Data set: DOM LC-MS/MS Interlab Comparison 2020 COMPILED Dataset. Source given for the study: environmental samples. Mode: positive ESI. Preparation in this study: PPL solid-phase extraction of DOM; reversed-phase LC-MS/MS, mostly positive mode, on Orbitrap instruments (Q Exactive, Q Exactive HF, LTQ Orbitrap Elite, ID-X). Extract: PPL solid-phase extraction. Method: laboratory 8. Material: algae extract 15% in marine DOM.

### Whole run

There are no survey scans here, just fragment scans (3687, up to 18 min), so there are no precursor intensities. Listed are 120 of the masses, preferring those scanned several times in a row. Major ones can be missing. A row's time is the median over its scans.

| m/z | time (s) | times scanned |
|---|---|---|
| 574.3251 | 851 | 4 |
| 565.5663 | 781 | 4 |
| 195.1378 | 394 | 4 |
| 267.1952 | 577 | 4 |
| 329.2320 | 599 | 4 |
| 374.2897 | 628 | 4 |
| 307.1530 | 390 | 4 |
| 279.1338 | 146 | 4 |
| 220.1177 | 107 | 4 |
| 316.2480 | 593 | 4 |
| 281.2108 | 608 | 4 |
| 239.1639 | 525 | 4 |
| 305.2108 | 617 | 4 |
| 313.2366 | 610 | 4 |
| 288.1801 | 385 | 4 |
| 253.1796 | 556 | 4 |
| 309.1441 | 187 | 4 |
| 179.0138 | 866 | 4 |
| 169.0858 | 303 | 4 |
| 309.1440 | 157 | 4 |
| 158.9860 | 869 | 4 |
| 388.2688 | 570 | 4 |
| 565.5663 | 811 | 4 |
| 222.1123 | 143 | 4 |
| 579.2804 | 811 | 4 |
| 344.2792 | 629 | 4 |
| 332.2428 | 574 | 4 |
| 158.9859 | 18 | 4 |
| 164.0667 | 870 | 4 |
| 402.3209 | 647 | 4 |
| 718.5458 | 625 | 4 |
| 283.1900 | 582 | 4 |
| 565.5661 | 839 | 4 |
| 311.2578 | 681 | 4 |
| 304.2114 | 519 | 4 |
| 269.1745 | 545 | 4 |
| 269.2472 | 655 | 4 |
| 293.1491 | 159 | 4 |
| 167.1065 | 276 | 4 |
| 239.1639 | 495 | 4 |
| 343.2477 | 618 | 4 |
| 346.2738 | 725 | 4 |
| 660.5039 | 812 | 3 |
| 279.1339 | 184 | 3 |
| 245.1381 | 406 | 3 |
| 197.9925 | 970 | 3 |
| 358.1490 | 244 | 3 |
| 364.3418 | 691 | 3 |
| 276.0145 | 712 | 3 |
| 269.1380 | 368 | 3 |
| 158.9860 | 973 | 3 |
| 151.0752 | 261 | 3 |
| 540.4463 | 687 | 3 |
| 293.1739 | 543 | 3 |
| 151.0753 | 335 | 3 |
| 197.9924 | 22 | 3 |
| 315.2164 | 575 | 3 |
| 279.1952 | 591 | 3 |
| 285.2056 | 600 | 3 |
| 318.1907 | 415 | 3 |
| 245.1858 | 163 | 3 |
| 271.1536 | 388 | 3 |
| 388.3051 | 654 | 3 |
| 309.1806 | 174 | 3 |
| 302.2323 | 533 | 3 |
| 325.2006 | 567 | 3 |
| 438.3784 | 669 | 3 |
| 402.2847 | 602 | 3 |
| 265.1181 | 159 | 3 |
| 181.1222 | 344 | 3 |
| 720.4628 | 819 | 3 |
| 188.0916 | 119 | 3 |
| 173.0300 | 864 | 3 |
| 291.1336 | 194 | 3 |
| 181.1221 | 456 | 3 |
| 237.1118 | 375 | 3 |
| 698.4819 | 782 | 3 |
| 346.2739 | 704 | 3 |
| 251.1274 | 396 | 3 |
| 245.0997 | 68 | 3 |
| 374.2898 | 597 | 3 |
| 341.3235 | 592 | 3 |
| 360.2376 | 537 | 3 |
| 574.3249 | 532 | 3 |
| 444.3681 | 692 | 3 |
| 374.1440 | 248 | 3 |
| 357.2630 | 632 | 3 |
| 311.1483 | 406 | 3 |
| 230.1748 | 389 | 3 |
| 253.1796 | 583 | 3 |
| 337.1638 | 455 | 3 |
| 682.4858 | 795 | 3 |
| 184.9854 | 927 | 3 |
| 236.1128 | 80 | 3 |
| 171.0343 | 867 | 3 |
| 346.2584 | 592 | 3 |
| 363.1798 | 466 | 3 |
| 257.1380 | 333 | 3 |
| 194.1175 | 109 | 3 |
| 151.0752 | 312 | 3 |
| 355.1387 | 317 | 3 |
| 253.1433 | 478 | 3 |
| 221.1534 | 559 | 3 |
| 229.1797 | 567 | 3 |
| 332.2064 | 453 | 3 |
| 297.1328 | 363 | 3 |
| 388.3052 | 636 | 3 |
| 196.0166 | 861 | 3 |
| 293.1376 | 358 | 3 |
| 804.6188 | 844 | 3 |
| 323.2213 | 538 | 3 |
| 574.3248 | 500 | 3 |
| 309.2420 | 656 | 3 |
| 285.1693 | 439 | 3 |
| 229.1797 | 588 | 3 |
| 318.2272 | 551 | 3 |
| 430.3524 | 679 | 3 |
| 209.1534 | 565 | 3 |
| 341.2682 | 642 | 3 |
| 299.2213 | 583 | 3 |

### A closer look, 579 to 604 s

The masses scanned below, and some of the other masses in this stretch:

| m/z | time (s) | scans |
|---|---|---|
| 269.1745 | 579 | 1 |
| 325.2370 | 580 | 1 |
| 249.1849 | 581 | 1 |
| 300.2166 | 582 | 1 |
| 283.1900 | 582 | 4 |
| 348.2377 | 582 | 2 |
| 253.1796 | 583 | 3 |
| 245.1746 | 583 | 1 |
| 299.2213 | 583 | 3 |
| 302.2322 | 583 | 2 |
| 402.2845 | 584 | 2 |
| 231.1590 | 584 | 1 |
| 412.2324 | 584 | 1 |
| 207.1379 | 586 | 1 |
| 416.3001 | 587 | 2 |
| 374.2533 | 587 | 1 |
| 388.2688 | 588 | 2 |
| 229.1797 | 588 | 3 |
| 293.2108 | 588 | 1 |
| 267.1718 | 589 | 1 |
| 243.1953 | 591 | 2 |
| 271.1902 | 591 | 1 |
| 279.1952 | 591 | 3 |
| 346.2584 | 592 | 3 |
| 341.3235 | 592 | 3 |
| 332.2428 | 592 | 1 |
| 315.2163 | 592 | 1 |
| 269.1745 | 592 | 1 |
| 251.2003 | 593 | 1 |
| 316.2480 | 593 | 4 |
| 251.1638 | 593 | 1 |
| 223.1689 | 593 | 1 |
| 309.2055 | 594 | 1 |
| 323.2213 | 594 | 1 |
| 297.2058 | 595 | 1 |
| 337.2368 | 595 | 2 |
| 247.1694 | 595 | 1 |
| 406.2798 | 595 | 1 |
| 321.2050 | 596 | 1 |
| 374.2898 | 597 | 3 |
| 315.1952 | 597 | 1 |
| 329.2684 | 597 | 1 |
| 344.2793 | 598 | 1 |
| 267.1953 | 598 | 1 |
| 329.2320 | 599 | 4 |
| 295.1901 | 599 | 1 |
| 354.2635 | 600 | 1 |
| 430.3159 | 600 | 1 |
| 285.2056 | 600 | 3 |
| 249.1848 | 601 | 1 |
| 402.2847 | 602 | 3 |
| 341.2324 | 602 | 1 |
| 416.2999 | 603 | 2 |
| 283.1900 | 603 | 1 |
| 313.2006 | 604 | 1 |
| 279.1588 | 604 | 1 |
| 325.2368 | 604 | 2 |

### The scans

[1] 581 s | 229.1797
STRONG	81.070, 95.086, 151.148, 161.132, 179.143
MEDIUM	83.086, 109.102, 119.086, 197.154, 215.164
Ion C13H25O3+, likely [M+H]+ of C13H24O3; structure open.
Peak assignments: 215.164 C12H23O3+ (CH2 lost); 197.154 C12H21O2+ (CH4O lost); 179.143 C12H19O+; 161.132 C12H17+; 151.148 C11H19+ (C2H6O3 lost); 119.086 C9H11+; 109.102 C8H13+; 95.086 C7H11+; 83.086 C6H11+; 81.070 C6H9+

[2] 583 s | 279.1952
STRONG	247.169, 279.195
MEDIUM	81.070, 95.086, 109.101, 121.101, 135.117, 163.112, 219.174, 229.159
Composition C17H27O3+; not identified further.
Peak assignments: 279.195 C17H27O3+ (precursor); 247.169 C16H23O2+ (CH4O lost); 229.159 C16H21O+; 219.174 C15H23O+ (C2H4O2 lost); 163.112 C11H15O+; 135.117 C10H15+; 121.101 C9H13+; 109.101 C8H13+; 95.086 C7H11+; 81.070 C6H9+

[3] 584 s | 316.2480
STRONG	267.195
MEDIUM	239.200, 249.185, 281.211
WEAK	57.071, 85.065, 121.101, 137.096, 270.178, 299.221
Composition C17H34NO4+; not identified further.
Peak assignments: 281.211 C17H29O3+ (H2O + NH3 lost); 267.195 C16H27O3+; 249.185 C16H25O2+; 239.200 C15H27O2+ (C2H7NO2 lost); 85.065 C5H9O+

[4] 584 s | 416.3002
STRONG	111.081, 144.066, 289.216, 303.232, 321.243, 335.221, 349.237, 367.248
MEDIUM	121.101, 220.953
Composition C22H42NO6+; not identified further.
Peak assignments: 367.248 C21H35O5+; 321.243 C20H33O3+; 303.232 C20H31O2+; 121.101 C9H13+; 111.081 C7H11O+

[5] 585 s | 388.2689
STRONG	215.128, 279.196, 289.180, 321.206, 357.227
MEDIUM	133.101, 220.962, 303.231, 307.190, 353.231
Ion C20H38NO6+, likely [M+NH4]+ of C20H34O6; structure open.
Peak assignments: 357.227 C19H33O6+ (CH5N lost); 321.206 C19H29O4+; 289.180 C18H25O3+; 279.196 C17H27O3+; 215.128 C11H19O4+; 133.101 C10H13+

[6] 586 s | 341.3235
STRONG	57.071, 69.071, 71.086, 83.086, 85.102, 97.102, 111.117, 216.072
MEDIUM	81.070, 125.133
Tentative composition C22H45S+.
Peak assignments: 125.133 C9H17+; 111.117 C8H15+; 97.102 C7H13+; 85.102 C6H13+; 83.086 C6H11+; 81.070 C6H9+; 71.086 C5H11+; 69.071 C5H9+; 57.071 C4H9+
Ranked candidates: 0.11 1-ethylsulfanyl-3,7,11,15-tetramethylhexadec-2-ene, CCSCC=C(C)CCCC(C)CCCC(C)CCCC(C)C as [M+H]+; 0.07 CC(=CC[S+](C)C)CCCC(C)CCCC(C)CCCC(C)C as [M]+; 0.82 something else

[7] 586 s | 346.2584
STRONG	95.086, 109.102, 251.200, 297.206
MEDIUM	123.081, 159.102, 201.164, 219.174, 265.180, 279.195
Composition C18H36NO5+; not identified further.
Peak assignments: 297.206 C17H29O4+; 279.195 C17H27O3+; 265.180 C16H25O3+; 251.200 C16H27O2+; 219.174 C15H23O+; 201.164 C15H21+; 159.102 C8H15O3+; 123.081 C8H11O+; 109.102 C8H13+; 95.086 C7H11+

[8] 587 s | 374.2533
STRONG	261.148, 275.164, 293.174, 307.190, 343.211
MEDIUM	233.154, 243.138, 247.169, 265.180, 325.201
Ion C19H36NO6+, likely [M+NH4]+ of C19H32O6; structure open.
Peak assignments: 343.211 C18H31O6+ (CH5N lost); 325.201 C18H29O5+; 307.190 C18H27O4+; 293.174 C17H25O4+; 275.164 C17H23O3+; 265.180 C16H25O3+; 261.148 C16H21O3+; 247.169 C16H23O2+; 243.138 C16H19O2+

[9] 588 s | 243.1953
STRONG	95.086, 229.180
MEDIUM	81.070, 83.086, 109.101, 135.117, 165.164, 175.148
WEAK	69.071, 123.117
Ion C14H27O3+, likely [M+H]+ of C14H26O3; structure open.
Peak assignments: 229.180 C13H25O3+ (CH2 lost); 175.148 C13H19+; 165.164 C12H21+ (C2H6O3 lost); 123.117 C9H15+; 109.101 C8H13+; 95.086 C7H11+; 83.086 C6H11+; 81.070 C6H9+; 69.071 C5H9+
Ranked candidates for C14H26O3 [M+H]+: 0.14 methyl 11-oxotridecanoate, CCC(=O)CCCCCCCCCC(=O)OC; 0.86 something else

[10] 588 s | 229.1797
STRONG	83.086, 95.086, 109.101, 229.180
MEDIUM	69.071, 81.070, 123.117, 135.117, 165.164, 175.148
Composition C13H25O3+; not identified further.
Peak assignments: 229.180 C13H25O3+ (precursor); 175.148 C13H19+ (3 H2O lost); 165.164 C12H21+ (CH2O2 + H2O lost); 135.117 C10H15+; 123.117 C9H15+; 109.101 C8H13+; 95.086 C7H11+; 83.086 C6H11+; 81.070 C6H9+; 69.071 C5H9+

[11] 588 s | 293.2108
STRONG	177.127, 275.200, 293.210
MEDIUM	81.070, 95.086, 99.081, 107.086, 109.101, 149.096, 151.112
Composition C18H29O3+; not identified further.
Peak assignments: 293.210 C18H29O3+ (precursor); 275.200 C18H27O2+ (H2O lost); 177.127 C12H17O+; 151.112 C10H15O+; 149.096 C10H13O+; 109.101 C8H13+; 107.086 C8H11+; 99.081 C6H11O+; 95.086 C7H11+; 81.070 C6H9+

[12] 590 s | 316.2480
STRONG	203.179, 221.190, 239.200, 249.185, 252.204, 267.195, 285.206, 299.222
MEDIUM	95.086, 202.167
Composition C17H34NO4+; not identified further.
Peak assignments: 299.222 C17H31O4+ (NH3 lost); 285.206 C16H29O4+ (CH5N lost); 267.195 C16H27O3+; 249.185 C16H25O2+; 239.200 C15H27O2+ (C2H7NO2 lost); 221.190 C15H25O+; 203.179 C15H23+; 95.086 C7H11+

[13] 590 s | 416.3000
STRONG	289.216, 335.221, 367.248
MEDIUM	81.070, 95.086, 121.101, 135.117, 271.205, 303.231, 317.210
Ion C22H42NO6+, likely [M+NH4]+ of C22H38O6; structure open.
Peak assignments: 367.248 C21H35O5+; 335.221 C20H31O4+; 303.231 C20H31O2+; 289.216 C19H29O2+; 271.205 C19H27O+; 135.117 C10H15+; 121.101 C9H13+; 95.086 C7H11+; 81.070 C6H9+

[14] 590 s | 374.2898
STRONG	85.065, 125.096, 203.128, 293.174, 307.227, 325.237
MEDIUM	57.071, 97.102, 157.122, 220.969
Tentatively 10-decanoyloxy-10-oxodecanoic acid, CCCCCCCCCC(=O)OC(=O)CCCCCCCCC(=O)O or a related isomer (C20H36O5, [M+NH4]+).
Peak assignments: 325.237 C19H33O4+; 307.227 C19H31O3+; 203.128 C10H19O4+; 157.122 C9H17O2+; 125.096 C8H13O+; 97.102 C7H13+; 85.065 C5H9O+; 57.071 C4H9+
Ranked candidates for C20H36O5 [M+NH4]+: 0.18 10-decanoyloxy-10-oxodecanoic acid, CCCCCCCCCC(=O)OC(=O)CCCCCCCCC(=O)O; 0.82 something else

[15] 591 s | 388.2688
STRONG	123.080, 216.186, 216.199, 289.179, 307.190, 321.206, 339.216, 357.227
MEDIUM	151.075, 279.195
Ion C20H38NO6+, likely [M+NH4]+ of C20H34O6; structure open.
Peak assignments: 357.227 C19H33O6+ (CH5N lost); 339.216 C19H31O5+; 321.206 C19H29O4+; 289.179 C18H25O3+; 279.195 C17H27O3+; 151.075 C9H11O2+; 123.080 C8H11O+

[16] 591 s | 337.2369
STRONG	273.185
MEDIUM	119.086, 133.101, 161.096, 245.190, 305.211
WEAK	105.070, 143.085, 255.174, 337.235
Composition C20H33O4+; not identified further.
Peak assignments: 337.235 C20H33O4+ (precursor); 305.211 C19H29O3+ (CH4O lost); 273.185 C18H25O2+; 255.174 C18H23O+; 245.190 C17H25O+ (C3H8O3 lost); 161.096 C11H13O+; 133.101 C10H13+; 119.086 C9H11+

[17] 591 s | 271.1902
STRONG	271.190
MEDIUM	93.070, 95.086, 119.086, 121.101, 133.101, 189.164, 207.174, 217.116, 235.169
Composition C15H27O4+; not identified further.
Peak assignments: 271.190 C15H27O4+ (precursor); 235.169 C15H23O2+ (2 H2O lost); 207.174 C14H23O+ (CH2O2 + H2O lost); 189.164 C14H21+; 133.101 C10H13+; 121.101 C9H13+; 119.086 C9H11+; 95.086 C7H11+; 93.070 C7H9+

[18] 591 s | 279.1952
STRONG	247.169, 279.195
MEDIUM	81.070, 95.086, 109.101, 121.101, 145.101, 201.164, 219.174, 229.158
Composition C17H27O3+; not identified further.
Peak assignments: 279.195 C17H27O3+ (precursor); 247.169 C16H23O2+ (CH4O lost); 229.158 C16H21O+; 219.174 C15H23O+ (C2H4O2 lost); 201.164 C15H21+ (C2H6O3 lost); 145.101 C11H13+; 121.101 C9H13+; 109.101 C8H13+; 95.086 C7H11+; 81.070 C6H9+

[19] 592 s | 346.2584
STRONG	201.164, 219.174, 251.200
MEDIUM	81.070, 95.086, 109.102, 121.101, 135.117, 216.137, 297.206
Composition C18H36NO5+; not identified further.
Peak assignments: 297.206 C17H29O4+; 251.200 C16H27O2+; 219.174 C15H23O+; 201.164 C15H21+; 135.117 C10H15+; 121.101 C9H13+; 109.102 C8H13+; 95.086 C7H11+; 81.070 C6H9+

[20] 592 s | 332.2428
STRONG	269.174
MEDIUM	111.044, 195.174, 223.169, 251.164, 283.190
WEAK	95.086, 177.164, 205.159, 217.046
Composition C17H34NO5+; not identified further.
Peak assignments: 283.190 C16H27O4+; 269.174 C15H25O4+; 251.164 C15H23O3+; 223.169 C14H23O2+; 195.174 C13H23O+; 111.044 C6H7O2+

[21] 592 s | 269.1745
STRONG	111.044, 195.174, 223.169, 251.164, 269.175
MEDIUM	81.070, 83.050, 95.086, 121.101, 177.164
Composition C15H25O4+; not identified further.
Peak assignments: 269.175 C15H25O4+ (precursor); 251.164 C15H23O3+ (H2O lost); 223.169 C14H23O2+ (CH2O2 lost); 195.174 C13H23O+ (C2H2O3 lost); 177.164 C13H21+ (C2H4O4 lost); 121.101 C9H13+; 111.044 C6H7O2+; 95.086 C7H11+; 83.050 C5H7O+; 81.070 C6H9+

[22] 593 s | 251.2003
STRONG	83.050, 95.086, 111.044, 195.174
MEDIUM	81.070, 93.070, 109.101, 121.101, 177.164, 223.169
Composition C16H27O2+; not identified further.
Peak assignments: 223.169 C14H23O2+ (C2H4 lost); 195.174 C13H23O+ (C3H4O lost); 177.164 C13H21+ (C3H6O2 lost); 121.101 C9H13+; 111.044 C6H7O2+; 109.101 C8H13+; 95.086 C7H11+; 93.070 C7H9+; 83.050 C5H7O+; 81.070 C6H9+

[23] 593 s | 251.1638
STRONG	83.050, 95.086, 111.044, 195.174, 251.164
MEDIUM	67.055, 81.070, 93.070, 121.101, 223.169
Composition C15H23O3+; not identified further.
Peak assignments: 251.164 C15H23O3+ (precursor); 223.169 C14H23O2+ (CO lost); 195.174 C13H23O+ (C2O2 lost); 121.101 C9H13+; 111.044 C6H7O2+; 95.086 C7H11+; 93.070 C7H9+; 83.050 C5H7O+; 81.070 C6H9+; 67.055 C5H7+

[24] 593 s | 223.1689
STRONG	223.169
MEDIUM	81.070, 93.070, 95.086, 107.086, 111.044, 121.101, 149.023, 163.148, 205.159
Composition C14H23O2+; not identified further.
Peak assignments: 223.169 C14H23O2+ (precursor); 205.159 C14H21O+ (H2O lost); 163.148 C12H19+ (C2H4O2 lost); 121.101 C9H13+; 111.044 C6H7O2+; 107.086 C8H11+; 95.086 C7H11+; 93.070 C7H9+; 81.070 C6H9+

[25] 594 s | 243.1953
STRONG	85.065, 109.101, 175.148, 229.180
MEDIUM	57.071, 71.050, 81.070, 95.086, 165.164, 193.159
Ion C14H27O3+, likely [M+H]+ of C14H26O3; structure open.
Peak assignments: 229.180 C13H25O3+ (CH2 lost); 193.159 C13H21O+; 175.148 C13H19+; 165.164 C12H21+ (C2H6O3 lost); 109.101 C8H13+; 95.086 C7H11+; 85.065 C5H9O+; 81.070 C6H9+; 71.050 C4H7O+; 57.071 C4H9+
Ranked candidates for C14H26O3 [M+H]+: 0.14 methyl 11-oxotridecanoate, CCC(=O)CCCCCCCCCC(=O)OC; 0.86 something else

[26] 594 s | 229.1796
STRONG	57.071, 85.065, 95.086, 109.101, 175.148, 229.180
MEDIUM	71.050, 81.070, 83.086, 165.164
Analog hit: 12-Hydroxy lauric acid | O=C(O)CCCCCCCCCCCO | [M+H]+ | delta +12.0000 | +C. Ion C13H25O3+, neutral C13H24O3. The formula is firmer than the structure.
Peak assignments: 229.180 C13H25O3+ (precursor); 175.148 C13H19+ (3 H2O lost); 109.101 C8H13+; 95.086 C7H11+; 85.065 C5H9O+; 83.086 C6H11+; 81.070 C6H9+; 71.050 C4H7O+; 57.071 C4H9+

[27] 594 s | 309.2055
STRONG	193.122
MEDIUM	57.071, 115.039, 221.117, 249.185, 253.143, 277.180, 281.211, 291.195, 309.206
Composition C18H29O4+; not identified further.
Peak assignments: 309.206 C18H29O4+ (precursor); 291.195 C18H27O3+ (H2O lost); 281.211 C17H29O3+ (CO lost); 277.180 C17H25O3+ (CH4O lost); 253.143 C14H21O4+ (C4H8 lost); 249.185 C16H25O2+ (C2H4O2 lost); 221.117 C13H17O3+ (C5H12O lost); 193.122 C12H17O2+; 115.039 C5H7O3+; 57.071 C4H9+

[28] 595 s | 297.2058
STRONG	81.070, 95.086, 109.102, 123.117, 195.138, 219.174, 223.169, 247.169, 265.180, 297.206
Composition C17H29O4+; not identified further.
Peak assignments: 297.206 C17H29O4+ (precursor); 265.180 C16H25O3+ (CH4O lost); 247.169 C16H23O2+; 223.169 C14H23O2+ (C3H6O2 lost); 219.174 C15H23O+ (C2H6O3 lost); 195.138 C12H19O2+; 123.117 C9H15+; 109.102 C8H13+; 95.086 C7H11+; 81.070 C6H9+

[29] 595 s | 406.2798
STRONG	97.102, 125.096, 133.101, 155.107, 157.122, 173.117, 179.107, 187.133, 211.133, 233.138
Ion C20H40NO7+, likely [M+NH4]+ of C20H36O7; structure open.
Peak assignments: 233.138 C11H21O5+; 211.133 C12H19O3+; 187.133 C10H19O3+; 179.107 C11H15O2+; 173.117 C9H17O3+; 157.122 C9H17O2+; 155.107 C9H15O2+; 133.101 C10H13+; 125.096 C8H13O+; 97.102 C7H13+

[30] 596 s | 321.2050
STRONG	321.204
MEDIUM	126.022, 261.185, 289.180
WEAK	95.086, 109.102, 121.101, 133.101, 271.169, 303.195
Losses from the precursor: H2O to 303.195, CH4O to 289.180, C2H4O2 to 261.185. Fragments with one fitting formula: 133.101 C10H13+, 121.101 C9H13+, 109.102 C8H13+, 95.086 C7H11+.

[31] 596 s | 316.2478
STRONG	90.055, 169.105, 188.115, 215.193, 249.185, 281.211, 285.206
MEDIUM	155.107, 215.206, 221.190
Composition C17H34NO4+; not identified further. A better scan would help confirm this.
Peak assignments: 285.206 C16H29O4+ (CH5N lost); 281.211 C17H29O3+ (H2O + NH3 lost); 249.185 C16H25O2+; 221.190 C15H25O+; 155.107 C9H15O2+

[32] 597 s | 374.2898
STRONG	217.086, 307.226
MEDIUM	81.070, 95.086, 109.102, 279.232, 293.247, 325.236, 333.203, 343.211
Ion C20H40NO5+, likely [M+NH4]+ of C20H36O5; structure open.
Peak assignments: 307.226 C19H31O3+; 293.247 C19H33O2+; 279.232 C18H31O2+; 109.102 C8H13+; 95.086 C7H11+; 81.070 C6H9+

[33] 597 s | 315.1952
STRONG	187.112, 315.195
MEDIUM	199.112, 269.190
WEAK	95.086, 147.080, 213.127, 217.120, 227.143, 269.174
C20H26O3, [M+H]+: 1,4a-dimethyl-9-oxo-7-propan-2-yl-3,4,10,10a-tetrahydro-2H-phenanthrene-1-carboxylic acid or an isomer (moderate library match). CC(C)c1ccc2c(c1)C(=O)CC1C(C)(C(=O)O)CCCC21C.
Peak assignments: 315.195 C20H27O3+ (precursor); 269.190 C19H25O+ (CH2O2 lost); 227.143 C16H19O+ (C4H8O2 lost); 213.127 C15H17O+; 199.112 C14H15O+; 187.112 C13H15O+; 147.080 C10H11O+

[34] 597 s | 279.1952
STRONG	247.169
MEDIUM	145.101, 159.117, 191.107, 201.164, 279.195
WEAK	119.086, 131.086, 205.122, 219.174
Composition C17H27O3+; not identified further.
Peak assignments: 279.195 C17H27O3+ (precursor); 247.169 C16H23O2+ (CH4O lost); 219.174 C15H23O+ (C2H4O2 lost); 205.122 C13H17O2+ (C4H10O lost); 201.164 C15H21+ (C2H6O3 lost); 191.107 C12H15O2+ (C5H12O lost); 159.117 C12H15+; 145.101 C11H13+

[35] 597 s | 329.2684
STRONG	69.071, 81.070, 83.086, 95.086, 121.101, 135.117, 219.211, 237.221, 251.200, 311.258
Ion C19H37O4+, likely [M+H]+ of C19H36O4; structure open. Likely class: Glycerolipids.
Peak assignments: 311.258 C19H35O3+ (H2O lost); 251.200 C16H27O2+; 237.221 C16H29O+ (C3H8O3 lost); 219.211 C16H27+; 135.117 C10H15+; 121.101 C9H13+; 95.086 C7H11+; 83.086 C6H11+; 81.070 C6H9+; 69.071 C5H9+

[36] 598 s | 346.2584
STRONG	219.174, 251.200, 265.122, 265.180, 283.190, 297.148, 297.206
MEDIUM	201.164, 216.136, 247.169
Ion C18H36NO5+, likely [M+NH4]+ of C18H32O5; structure open.
Peak assignments: 297.206 C17H29O4+; 283.190 C16H27O4+; 265.180 C16H25O3+; 251.200 C16H27O2+; 247.169 C16H23O2+; 219.174 C15H23O+; 201.164 C15H21+

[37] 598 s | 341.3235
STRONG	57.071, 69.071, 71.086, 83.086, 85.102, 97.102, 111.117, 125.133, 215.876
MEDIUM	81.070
Tentative composition C22H45S+.
Peak assignments: 125.133 C9H17+; 111.117 C8H15+; 97.102 C7H13+; 85.102 C6H13+; 83.086 C6H11+; 81.070 C6H9+; 71.086 C5H11+; 69.071 C5H9+; 57.071 C4H9+
Ranked candidates: 0.10 1-ethylsulfanyl-3,7,11,15-tetramethylhexadec-2-ene, CCSCC=C(C)CCCC(C)CCCC(C)CCCC(C)C as [M+H]+; 0.07 CC(=CC[S+](C)C)CCCC(C)CCCC(C)CCCC(C)C as [M]+; 0.83 something else

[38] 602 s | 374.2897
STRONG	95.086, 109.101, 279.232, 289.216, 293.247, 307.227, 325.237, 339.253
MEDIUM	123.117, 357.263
Composition C20H40NO5+; not identified further.
Peak assignments: 357.263 C20H37O5+ (NH3 lost); 339.253 C20H35O4+ (H2O + NH3 lost); 325.237 C19H33O4+; 307.227 C19H31O3+; 293.247 C19H33O2+; 289.216 C19H29O2+; 279.232 C18H31O2+; 123.117 C9H15+; 109.101 C8H13+; 95.086 C7H11+

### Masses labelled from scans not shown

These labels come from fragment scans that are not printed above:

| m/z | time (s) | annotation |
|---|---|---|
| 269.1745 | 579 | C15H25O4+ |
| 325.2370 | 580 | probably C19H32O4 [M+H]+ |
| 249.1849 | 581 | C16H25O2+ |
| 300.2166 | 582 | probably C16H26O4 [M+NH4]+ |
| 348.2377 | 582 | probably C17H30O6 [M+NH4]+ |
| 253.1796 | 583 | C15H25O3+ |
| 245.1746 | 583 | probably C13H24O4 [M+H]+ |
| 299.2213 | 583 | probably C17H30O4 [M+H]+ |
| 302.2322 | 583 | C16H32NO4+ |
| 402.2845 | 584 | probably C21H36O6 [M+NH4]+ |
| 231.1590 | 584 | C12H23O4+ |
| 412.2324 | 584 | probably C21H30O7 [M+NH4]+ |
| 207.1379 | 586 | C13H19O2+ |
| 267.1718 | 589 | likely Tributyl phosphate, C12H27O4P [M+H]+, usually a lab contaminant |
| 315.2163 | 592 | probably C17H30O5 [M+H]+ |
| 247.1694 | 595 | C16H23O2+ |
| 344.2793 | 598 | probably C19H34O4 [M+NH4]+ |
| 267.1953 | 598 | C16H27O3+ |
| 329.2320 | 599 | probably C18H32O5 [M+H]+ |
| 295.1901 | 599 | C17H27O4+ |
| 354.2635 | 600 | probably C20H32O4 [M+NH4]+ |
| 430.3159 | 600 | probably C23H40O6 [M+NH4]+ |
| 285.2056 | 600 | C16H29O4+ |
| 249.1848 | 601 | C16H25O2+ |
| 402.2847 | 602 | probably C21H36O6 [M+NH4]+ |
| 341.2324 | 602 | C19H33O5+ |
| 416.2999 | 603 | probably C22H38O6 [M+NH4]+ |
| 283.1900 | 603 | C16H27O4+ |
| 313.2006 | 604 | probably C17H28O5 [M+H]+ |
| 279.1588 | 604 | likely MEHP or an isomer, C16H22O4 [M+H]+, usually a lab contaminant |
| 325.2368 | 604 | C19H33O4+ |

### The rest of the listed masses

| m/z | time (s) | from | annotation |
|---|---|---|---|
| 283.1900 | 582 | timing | probably [M+H]+ of the molecule that gives 300.2166 (C16H26O4) |
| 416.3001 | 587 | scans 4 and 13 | probably C22H38O6 [M+NH4]+ |
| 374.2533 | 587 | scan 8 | probably C19H32O6 [M+NH4]+ |
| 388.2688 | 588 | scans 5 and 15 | probably C20H34O6 [M+NH4]+ |
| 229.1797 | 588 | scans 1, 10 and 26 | probably C13H24O3 [M+H]+ |
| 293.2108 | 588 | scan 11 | C18H29O3+ |
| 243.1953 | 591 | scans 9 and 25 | probably C14H26O3 [M+H]+ |
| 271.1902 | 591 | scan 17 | C15H27O4+ |
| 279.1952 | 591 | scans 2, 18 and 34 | C17H27O3+ |
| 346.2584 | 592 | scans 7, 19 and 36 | probably C18H32O5 [M+NH4]+ |
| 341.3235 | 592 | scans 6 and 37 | tentatively C22H45S+ |
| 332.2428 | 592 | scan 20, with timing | probably [M+NH4]+ of the molecule that gives 315.2163 (C17H30O5) |
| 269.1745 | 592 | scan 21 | C15H25O4+ |
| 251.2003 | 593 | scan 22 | C16H27O2+ |
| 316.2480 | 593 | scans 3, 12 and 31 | C17H34NO4+ |
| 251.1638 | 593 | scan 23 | C15H23O3+ |
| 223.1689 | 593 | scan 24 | C14H23O2+ |
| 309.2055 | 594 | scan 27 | C18H29O4+ |
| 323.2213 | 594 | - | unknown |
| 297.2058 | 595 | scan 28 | C17H29O4+ |
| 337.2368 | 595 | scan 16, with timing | probably [M+H]+ of the molecule that gives 354.2635 (C20H32O4) |
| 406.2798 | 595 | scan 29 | probably C20H36O7 [M+NH4]+ |
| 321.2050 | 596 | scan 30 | unknown |
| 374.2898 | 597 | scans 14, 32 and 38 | tentatively 10-decanoyloxy-10-oxodecanoic acid or an isomer, C20H36O5 [M+NH4]+ |
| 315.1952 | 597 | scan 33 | tentatively 1,4a-dimethyl-9-oxo-7-propan-2-yl-3,4,10,10a-tetrahydro-2H-phenanthrene-1-carboxylic acid or an isomer, C20H26O3 [M+H]+ |
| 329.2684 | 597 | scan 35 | probably C19H36O4 [M+H]+ |

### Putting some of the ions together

- At 582 s, 2 masses probably come from one molecule, C16H26O4: 300.2166 [M+NH4]+ and 283.1900 [M+H]+.
- At 592 s, 2 masses probably come from one molecule, C17H30O5: 315.2163 [M+H]+ and 332.2428 [M+NH4]+.
- At 600 s, 2 masses probably come from one molecule, C20H32O4: 354.2635 [M+NH4]+ and 337.2368 [M+H]+.